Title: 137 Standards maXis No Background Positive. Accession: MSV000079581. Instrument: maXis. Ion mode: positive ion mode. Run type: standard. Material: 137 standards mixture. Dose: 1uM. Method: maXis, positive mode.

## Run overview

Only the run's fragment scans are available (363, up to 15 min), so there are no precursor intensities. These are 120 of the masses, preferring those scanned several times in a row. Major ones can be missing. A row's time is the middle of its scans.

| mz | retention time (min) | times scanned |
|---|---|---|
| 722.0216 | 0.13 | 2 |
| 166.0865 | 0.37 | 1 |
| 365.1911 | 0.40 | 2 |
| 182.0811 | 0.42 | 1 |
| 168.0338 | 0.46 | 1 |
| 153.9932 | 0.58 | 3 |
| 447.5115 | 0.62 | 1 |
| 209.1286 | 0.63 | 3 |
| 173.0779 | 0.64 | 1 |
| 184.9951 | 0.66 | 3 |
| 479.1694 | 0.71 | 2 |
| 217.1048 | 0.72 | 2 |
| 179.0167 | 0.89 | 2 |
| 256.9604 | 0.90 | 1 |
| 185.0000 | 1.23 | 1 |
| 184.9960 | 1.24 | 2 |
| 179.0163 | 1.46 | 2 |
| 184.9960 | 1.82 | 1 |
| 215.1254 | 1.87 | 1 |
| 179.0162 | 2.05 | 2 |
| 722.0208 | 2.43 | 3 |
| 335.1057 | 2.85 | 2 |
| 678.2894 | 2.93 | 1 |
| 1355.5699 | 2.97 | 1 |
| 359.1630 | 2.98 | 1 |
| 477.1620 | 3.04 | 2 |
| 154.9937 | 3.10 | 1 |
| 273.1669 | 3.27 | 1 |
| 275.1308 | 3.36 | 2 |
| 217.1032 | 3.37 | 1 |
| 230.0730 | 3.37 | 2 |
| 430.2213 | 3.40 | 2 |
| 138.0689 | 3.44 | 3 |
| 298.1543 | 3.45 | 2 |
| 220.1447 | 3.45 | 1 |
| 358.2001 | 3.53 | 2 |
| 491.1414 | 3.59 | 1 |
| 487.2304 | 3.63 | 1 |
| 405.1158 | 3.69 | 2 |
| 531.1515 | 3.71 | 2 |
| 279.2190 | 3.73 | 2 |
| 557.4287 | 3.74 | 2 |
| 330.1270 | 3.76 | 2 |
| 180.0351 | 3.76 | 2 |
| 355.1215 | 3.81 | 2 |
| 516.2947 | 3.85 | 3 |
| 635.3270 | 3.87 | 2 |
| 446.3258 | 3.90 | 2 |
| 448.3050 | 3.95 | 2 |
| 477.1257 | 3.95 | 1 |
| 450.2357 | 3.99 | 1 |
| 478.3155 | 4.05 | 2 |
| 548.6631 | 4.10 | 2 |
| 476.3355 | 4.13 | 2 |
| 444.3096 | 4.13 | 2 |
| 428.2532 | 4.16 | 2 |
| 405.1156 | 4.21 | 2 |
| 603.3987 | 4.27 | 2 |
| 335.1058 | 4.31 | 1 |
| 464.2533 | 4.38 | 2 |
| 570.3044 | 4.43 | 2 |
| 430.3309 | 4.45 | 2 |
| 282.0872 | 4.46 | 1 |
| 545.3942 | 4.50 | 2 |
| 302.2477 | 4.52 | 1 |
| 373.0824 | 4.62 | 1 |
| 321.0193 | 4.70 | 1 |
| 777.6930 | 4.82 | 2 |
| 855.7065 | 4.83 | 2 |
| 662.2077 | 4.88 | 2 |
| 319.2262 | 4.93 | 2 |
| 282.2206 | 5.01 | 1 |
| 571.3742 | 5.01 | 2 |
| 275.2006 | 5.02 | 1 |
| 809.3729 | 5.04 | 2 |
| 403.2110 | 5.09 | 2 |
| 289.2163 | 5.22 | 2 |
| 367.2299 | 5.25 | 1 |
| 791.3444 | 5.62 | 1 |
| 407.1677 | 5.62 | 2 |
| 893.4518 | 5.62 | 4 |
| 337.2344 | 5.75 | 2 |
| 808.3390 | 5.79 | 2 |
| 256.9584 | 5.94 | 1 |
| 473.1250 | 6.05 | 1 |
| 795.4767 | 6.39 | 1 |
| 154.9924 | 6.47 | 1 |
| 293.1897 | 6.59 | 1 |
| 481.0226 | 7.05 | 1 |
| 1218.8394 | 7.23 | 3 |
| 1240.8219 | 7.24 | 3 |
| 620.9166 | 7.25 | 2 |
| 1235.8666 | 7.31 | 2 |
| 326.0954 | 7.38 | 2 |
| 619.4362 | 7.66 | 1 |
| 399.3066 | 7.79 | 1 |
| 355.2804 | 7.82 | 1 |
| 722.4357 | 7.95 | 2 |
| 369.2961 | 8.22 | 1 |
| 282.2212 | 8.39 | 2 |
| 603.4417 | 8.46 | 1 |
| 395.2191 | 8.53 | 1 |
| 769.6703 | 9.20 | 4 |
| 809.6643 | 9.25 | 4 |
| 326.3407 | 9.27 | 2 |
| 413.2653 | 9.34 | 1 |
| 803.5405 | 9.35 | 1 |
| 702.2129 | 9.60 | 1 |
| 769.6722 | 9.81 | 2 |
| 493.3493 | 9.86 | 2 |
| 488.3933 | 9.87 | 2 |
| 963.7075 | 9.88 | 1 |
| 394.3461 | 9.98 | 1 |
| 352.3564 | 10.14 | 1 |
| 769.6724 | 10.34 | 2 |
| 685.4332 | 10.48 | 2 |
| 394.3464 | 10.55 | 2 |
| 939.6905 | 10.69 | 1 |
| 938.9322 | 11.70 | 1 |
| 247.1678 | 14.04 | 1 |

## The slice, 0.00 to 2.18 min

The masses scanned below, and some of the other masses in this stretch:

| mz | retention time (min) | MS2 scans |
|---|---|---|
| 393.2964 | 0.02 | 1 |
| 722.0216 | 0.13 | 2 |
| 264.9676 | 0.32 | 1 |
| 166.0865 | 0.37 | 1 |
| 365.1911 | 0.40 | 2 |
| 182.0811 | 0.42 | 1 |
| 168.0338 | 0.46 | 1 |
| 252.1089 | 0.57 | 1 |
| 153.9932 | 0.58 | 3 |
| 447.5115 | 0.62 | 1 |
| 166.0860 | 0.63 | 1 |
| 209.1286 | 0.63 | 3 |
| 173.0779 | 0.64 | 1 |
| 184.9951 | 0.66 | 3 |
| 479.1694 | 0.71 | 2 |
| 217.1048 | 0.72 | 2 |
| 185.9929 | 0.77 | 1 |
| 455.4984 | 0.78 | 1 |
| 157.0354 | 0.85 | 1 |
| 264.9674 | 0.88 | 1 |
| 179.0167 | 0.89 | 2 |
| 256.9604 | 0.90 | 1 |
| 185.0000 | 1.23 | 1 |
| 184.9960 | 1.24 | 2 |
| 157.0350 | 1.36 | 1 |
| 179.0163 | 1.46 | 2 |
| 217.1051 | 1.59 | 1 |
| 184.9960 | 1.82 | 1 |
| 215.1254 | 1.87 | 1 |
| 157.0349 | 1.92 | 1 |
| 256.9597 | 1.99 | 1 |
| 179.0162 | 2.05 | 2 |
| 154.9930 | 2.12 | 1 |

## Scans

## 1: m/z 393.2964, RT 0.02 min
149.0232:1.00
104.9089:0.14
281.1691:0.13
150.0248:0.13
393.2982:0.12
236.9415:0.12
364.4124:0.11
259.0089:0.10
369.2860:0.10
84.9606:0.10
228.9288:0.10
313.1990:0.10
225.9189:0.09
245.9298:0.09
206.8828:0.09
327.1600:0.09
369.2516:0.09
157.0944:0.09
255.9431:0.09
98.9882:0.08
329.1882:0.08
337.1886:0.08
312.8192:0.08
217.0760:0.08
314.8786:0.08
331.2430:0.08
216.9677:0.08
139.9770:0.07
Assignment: Tentative composition C22H42NaO4+. This spectrum alone may not be enough to confirm it.

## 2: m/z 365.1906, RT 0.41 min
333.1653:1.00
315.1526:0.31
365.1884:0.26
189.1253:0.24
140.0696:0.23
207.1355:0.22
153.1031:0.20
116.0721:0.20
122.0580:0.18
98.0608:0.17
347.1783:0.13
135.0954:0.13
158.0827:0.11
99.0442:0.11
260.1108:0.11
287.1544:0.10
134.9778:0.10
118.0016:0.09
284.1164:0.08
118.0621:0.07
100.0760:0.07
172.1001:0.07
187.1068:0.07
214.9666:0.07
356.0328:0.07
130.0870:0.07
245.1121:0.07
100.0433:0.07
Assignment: Tentative composition C15H29N2O8+.
Peak formulas, by exact mass:
- 365.1884: precursor
- 333.1653: C14H25N2O7+
- 245.1121: C10H17N2O5+
- 187.1068: C8H15N2O3+
- 158.0827: C10H10N2+•
- 153.1031: C8H13N2O+
- 140.0696: C7H10NO2+
- 130.0870: C6H12NO2+
- 100.0760: C5H10NO+
- 99.0442: C5H7O2+
- 98.0608: C5H8NO+

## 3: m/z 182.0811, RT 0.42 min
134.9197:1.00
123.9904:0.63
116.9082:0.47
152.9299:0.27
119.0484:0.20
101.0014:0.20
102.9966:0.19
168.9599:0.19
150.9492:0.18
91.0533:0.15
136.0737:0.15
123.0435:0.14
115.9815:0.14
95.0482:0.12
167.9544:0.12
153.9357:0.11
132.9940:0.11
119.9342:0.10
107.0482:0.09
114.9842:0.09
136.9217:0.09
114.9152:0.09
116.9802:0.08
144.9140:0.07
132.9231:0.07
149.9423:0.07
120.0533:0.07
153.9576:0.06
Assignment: Tentative composition C9H12NO3+. Some main peaks are unassigned, so the spectrum may be mixed.

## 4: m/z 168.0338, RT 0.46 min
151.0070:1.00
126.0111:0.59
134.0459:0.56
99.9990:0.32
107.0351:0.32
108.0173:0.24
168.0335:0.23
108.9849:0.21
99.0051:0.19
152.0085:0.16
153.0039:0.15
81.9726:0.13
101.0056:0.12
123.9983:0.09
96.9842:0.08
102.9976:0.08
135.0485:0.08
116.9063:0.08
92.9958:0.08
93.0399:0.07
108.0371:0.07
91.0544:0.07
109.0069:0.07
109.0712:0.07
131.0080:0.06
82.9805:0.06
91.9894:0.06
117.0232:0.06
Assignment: Likely 6-Thioguanine, Nc1nc(=S)c2[nH]cnc2[nH]1 (C5H5N5S, [M+H]+).
Chance of each structure for C5H5N5S [M+H]+:
- 83% 6-Thioguanine, Nc1nc(=S)c2[nH]cnc2[nH]1
- 3% 8-amino-3,7-dihydropurine-2-thione, Nc1nc2[nH]c(=S)ncc2[nH]1
- 14% none of these
Peak formulas, by exact mass:
- 168.0335: precursor
- 151.0070: C5H3N4S+
- 134.0459: C5H4N5+
- 126.0111: C4H4N3S+
- 108.9849: C4HN2S+
- 107.0351: C4H3N4+

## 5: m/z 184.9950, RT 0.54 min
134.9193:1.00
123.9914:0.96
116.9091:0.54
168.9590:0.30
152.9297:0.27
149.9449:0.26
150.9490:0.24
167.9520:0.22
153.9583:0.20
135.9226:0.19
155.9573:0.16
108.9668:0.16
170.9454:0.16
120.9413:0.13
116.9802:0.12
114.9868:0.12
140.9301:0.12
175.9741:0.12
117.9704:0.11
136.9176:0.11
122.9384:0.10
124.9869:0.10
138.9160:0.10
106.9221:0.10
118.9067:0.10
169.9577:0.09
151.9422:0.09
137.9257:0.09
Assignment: Likely inorganic or metal-containing ion.

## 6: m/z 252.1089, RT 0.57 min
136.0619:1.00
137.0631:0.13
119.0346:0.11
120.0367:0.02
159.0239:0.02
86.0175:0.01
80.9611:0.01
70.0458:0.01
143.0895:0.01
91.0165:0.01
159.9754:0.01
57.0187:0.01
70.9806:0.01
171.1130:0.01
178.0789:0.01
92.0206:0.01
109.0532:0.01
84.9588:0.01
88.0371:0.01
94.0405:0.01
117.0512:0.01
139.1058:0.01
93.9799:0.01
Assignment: Tentatively Deoxyadenosine, Nc1ncnc2c1ncn2C1CC(O)C(CO)O1 (C10H13N5O3, [M+H]+).
Chance of each structure for C10H13N5O3 [M+H]+:
- 53% Deoxyadenosine, Nc1ncnc2c1ncn2C1CC(O)C(CO)O1
- 5% 5'-deoxyadenosine, CC1OC(n2cnc3c(N)ncnc32)C(O)C1O
- 42% none of these
Peak formulas, by exact mass:
- 136.0619: C5H6N5+
- 119.0346: C5H3N4+

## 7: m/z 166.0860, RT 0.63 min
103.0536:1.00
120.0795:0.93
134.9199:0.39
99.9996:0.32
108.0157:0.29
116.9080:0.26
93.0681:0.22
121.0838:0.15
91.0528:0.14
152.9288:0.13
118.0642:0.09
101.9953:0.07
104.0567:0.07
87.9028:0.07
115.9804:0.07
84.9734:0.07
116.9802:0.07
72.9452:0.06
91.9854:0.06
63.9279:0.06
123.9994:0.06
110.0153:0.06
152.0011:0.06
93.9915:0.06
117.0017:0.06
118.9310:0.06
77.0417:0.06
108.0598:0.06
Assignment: Composition C9H12NO2+; not identified further.

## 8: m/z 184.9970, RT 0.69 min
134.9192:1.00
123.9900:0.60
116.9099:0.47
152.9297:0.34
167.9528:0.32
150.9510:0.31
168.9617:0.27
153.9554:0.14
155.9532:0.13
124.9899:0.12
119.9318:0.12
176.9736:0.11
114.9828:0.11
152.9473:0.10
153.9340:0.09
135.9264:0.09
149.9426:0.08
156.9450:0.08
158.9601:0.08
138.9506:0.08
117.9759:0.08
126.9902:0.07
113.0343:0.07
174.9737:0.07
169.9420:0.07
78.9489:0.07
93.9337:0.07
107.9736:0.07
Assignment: Likely inorganic or metal-containing ion.

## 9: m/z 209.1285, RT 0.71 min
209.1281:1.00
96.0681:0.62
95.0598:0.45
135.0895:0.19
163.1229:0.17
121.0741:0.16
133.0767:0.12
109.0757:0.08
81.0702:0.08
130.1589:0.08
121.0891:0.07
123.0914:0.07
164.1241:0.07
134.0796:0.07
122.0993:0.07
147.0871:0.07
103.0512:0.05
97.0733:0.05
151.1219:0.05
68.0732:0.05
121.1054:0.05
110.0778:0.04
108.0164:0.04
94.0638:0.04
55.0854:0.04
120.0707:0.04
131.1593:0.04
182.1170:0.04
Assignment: Composition C11H17N2O2+; not identified further.
Peak formulas, by exact mass:
- 209.1281: precursor
- 182.1170: C10H16NO2+
- 163.1229: C10H15N2+
- 151.1219: C9H15N2+
- 133.0767: C8H9N2+
- 123.0914: C7H11N2+
- 121.0891: C8H11N+•
- 109.0757: C6H9N2+
- 95.0598: C5H7N2+
- 81.0702: C6H9+

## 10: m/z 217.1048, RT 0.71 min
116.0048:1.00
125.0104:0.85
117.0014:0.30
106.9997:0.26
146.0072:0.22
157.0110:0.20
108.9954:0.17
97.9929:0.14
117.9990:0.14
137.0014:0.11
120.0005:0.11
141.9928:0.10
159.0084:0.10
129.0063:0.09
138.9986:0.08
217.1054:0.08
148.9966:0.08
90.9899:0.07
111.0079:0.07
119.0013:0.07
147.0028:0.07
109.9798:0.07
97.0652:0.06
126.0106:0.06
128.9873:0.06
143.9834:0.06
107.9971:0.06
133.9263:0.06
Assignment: No confident match or formula.

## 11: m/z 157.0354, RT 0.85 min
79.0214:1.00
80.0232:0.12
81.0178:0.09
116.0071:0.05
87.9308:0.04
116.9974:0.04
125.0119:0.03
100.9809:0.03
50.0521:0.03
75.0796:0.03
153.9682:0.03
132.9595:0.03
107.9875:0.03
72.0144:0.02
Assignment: Composition C4H13O2S2+; not identified further.
Peak formulas, by exact mass:
- 79.0214: C2H7OS+

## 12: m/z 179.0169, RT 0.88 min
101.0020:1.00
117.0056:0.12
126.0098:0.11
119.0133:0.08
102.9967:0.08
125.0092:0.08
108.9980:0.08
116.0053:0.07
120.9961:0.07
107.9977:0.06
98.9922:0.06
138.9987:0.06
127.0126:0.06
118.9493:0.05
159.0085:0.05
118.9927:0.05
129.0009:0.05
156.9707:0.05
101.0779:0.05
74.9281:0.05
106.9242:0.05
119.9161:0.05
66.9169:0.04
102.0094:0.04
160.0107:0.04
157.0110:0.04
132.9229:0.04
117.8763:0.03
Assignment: Composition C4H12NaO2S2+; not identified further. This ion alone may not settle the call.
Peak formulas, by exact mass:
- 125.0092: C3H9OS2+
- 101.0020: C2H6NaOS+

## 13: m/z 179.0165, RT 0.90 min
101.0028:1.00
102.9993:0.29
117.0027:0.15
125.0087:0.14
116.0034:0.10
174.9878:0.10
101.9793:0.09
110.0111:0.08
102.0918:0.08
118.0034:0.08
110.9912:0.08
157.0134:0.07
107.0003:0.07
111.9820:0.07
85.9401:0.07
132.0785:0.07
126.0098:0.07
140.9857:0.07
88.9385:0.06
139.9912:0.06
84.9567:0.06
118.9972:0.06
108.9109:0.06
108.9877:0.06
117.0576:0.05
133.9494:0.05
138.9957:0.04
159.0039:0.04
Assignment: Composition C4H12NaO2S2+; not identified further. This ion alone may not settle the call.
Peak formulas, by exact mass:
- 125.0087: C3H9OS2+
- 118.9972: C4H7S2+
- 101.0028: C2H6NaOS+

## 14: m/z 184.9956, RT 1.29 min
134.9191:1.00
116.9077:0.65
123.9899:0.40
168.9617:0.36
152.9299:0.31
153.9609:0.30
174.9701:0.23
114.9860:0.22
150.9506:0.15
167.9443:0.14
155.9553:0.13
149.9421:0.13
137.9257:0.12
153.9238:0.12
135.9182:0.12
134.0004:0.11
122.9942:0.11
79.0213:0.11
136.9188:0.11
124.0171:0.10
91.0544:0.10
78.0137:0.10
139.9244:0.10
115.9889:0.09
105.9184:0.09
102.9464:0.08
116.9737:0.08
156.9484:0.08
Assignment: Likely inorganic or metal-containing ion. This scan alone may not settle the call.

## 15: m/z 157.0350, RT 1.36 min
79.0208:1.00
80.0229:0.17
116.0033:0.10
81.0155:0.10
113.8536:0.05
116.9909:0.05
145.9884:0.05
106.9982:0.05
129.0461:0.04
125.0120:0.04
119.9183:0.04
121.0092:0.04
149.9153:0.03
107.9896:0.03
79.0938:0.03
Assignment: Tentative composition C4H13O2S2+. This spectrum alone may not be enough to confirm it.
Peak formulas, by exact mass:
- 106.9982: C3H7S2+
- 79.0208: C2H7OS+

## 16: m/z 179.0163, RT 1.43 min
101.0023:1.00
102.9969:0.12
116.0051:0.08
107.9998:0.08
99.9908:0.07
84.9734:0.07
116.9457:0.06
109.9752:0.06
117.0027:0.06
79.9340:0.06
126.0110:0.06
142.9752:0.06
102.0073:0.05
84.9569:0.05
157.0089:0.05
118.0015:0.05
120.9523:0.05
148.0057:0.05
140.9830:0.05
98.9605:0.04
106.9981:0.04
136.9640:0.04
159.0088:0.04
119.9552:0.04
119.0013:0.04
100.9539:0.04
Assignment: Tentative composition C4H12NaO2S2+. This ion alone may not settle the call.
Peak formulas, by exact mass:
- 106.9981: C3H7S2+
- 101.0023: C2H6NaOS+

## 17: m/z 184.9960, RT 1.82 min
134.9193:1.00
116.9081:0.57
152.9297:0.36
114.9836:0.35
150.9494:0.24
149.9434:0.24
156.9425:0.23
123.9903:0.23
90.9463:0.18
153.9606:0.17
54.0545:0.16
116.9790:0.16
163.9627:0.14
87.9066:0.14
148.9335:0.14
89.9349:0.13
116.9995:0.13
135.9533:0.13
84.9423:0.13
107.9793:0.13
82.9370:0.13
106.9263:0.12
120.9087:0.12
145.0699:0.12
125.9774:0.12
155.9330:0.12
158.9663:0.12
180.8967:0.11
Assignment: Likely inorganic or metal-containing ion. This scan alone may not settle the call.

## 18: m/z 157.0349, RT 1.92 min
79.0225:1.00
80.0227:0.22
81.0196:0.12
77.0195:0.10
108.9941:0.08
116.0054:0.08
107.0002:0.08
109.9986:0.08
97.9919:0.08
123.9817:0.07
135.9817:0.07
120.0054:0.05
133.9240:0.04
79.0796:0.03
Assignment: Tentative composition C4H13O2S2+. This spectrum alone may not be enough to confirm it.

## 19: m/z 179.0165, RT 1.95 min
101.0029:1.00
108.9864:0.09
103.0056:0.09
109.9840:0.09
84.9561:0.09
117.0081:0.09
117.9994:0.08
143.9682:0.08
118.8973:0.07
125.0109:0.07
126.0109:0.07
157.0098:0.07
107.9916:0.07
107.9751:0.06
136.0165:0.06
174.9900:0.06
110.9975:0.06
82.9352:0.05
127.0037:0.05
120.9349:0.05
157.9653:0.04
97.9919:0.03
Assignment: Composition C4H12NaO2S2+; not identified further. This ion alone may not settle the call.
Peak formulas, by exact mass:
- 101.0029: C2H6NaOS+

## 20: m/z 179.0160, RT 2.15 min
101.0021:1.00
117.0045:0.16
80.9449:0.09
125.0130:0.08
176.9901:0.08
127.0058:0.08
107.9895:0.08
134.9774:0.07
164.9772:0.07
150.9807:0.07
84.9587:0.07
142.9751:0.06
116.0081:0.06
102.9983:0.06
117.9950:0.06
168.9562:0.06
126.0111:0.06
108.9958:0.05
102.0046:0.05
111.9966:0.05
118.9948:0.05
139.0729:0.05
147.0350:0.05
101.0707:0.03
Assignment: Tentative composition C4H12NaO2S2+. This ion alone may not settle the call.
Peak formulas, by exact mass:
- 101.0021: C2H6NaOS+

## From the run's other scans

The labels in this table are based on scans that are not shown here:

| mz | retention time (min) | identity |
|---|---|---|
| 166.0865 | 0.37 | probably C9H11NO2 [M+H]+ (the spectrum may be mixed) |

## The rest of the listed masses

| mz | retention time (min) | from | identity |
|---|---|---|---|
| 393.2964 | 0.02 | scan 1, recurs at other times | tentatively C22H42NaO4+ (perhaps background, or a peak's tail) |
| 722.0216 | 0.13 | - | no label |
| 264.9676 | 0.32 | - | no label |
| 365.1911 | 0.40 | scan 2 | tentatively C15H29N2O8+ |
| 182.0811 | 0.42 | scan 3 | tentatively C9H12NO3+ (the spectrum may be mixed) |
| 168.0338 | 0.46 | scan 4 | likely 6-Thioguanine, C5H5N5S [M+H]+ |
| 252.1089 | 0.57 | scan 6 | tentatively Deoxyadenosine, C10H13N5O3 [M+H]+ |
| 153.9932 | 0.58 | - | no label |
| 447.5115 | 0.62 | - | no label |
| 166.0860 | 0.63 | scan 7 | probably C9H12NO2+ |
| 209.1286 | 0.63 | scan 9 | C11H17N2O2+ |
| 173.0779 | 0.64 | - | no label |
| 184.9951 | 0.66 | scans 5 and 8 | probably an inorganic or metal-containing ion |
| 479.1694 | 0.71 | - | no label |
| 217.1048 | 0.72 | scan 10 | no label |
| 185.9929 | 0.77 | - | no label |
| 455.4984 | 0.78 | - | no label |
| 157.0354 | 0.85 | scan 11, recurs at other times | C4H13O2S2+ (perhaps background, or a peak's tail) |
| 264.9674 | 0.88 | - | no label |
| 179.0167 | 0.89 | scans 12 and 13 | probably C4H12NaO2S2+ |
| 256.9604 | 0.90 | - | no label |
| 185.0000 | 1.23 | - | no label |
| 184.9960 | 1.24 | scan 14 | probably an inorganic or metal-containing ion |
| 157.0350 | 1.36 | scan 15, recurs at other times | tentatively C4H13O2S2+ (perhaps background, or a peak's tail) |
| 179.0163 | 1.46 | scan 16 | tentatively C4H12NaO2S2+ |
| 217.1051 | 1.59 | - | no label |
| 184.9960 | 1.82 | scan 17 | probably an inorganic or metal-containing ion |
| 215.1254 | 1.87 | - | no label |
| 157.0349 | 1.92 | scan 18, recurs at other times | tentatively C4H13O2S2+ (perhaps background, or a peak's tail) |
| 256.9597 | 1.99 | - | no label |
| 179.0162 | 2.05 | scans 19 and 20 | probably C4H12NaO2S2+ |
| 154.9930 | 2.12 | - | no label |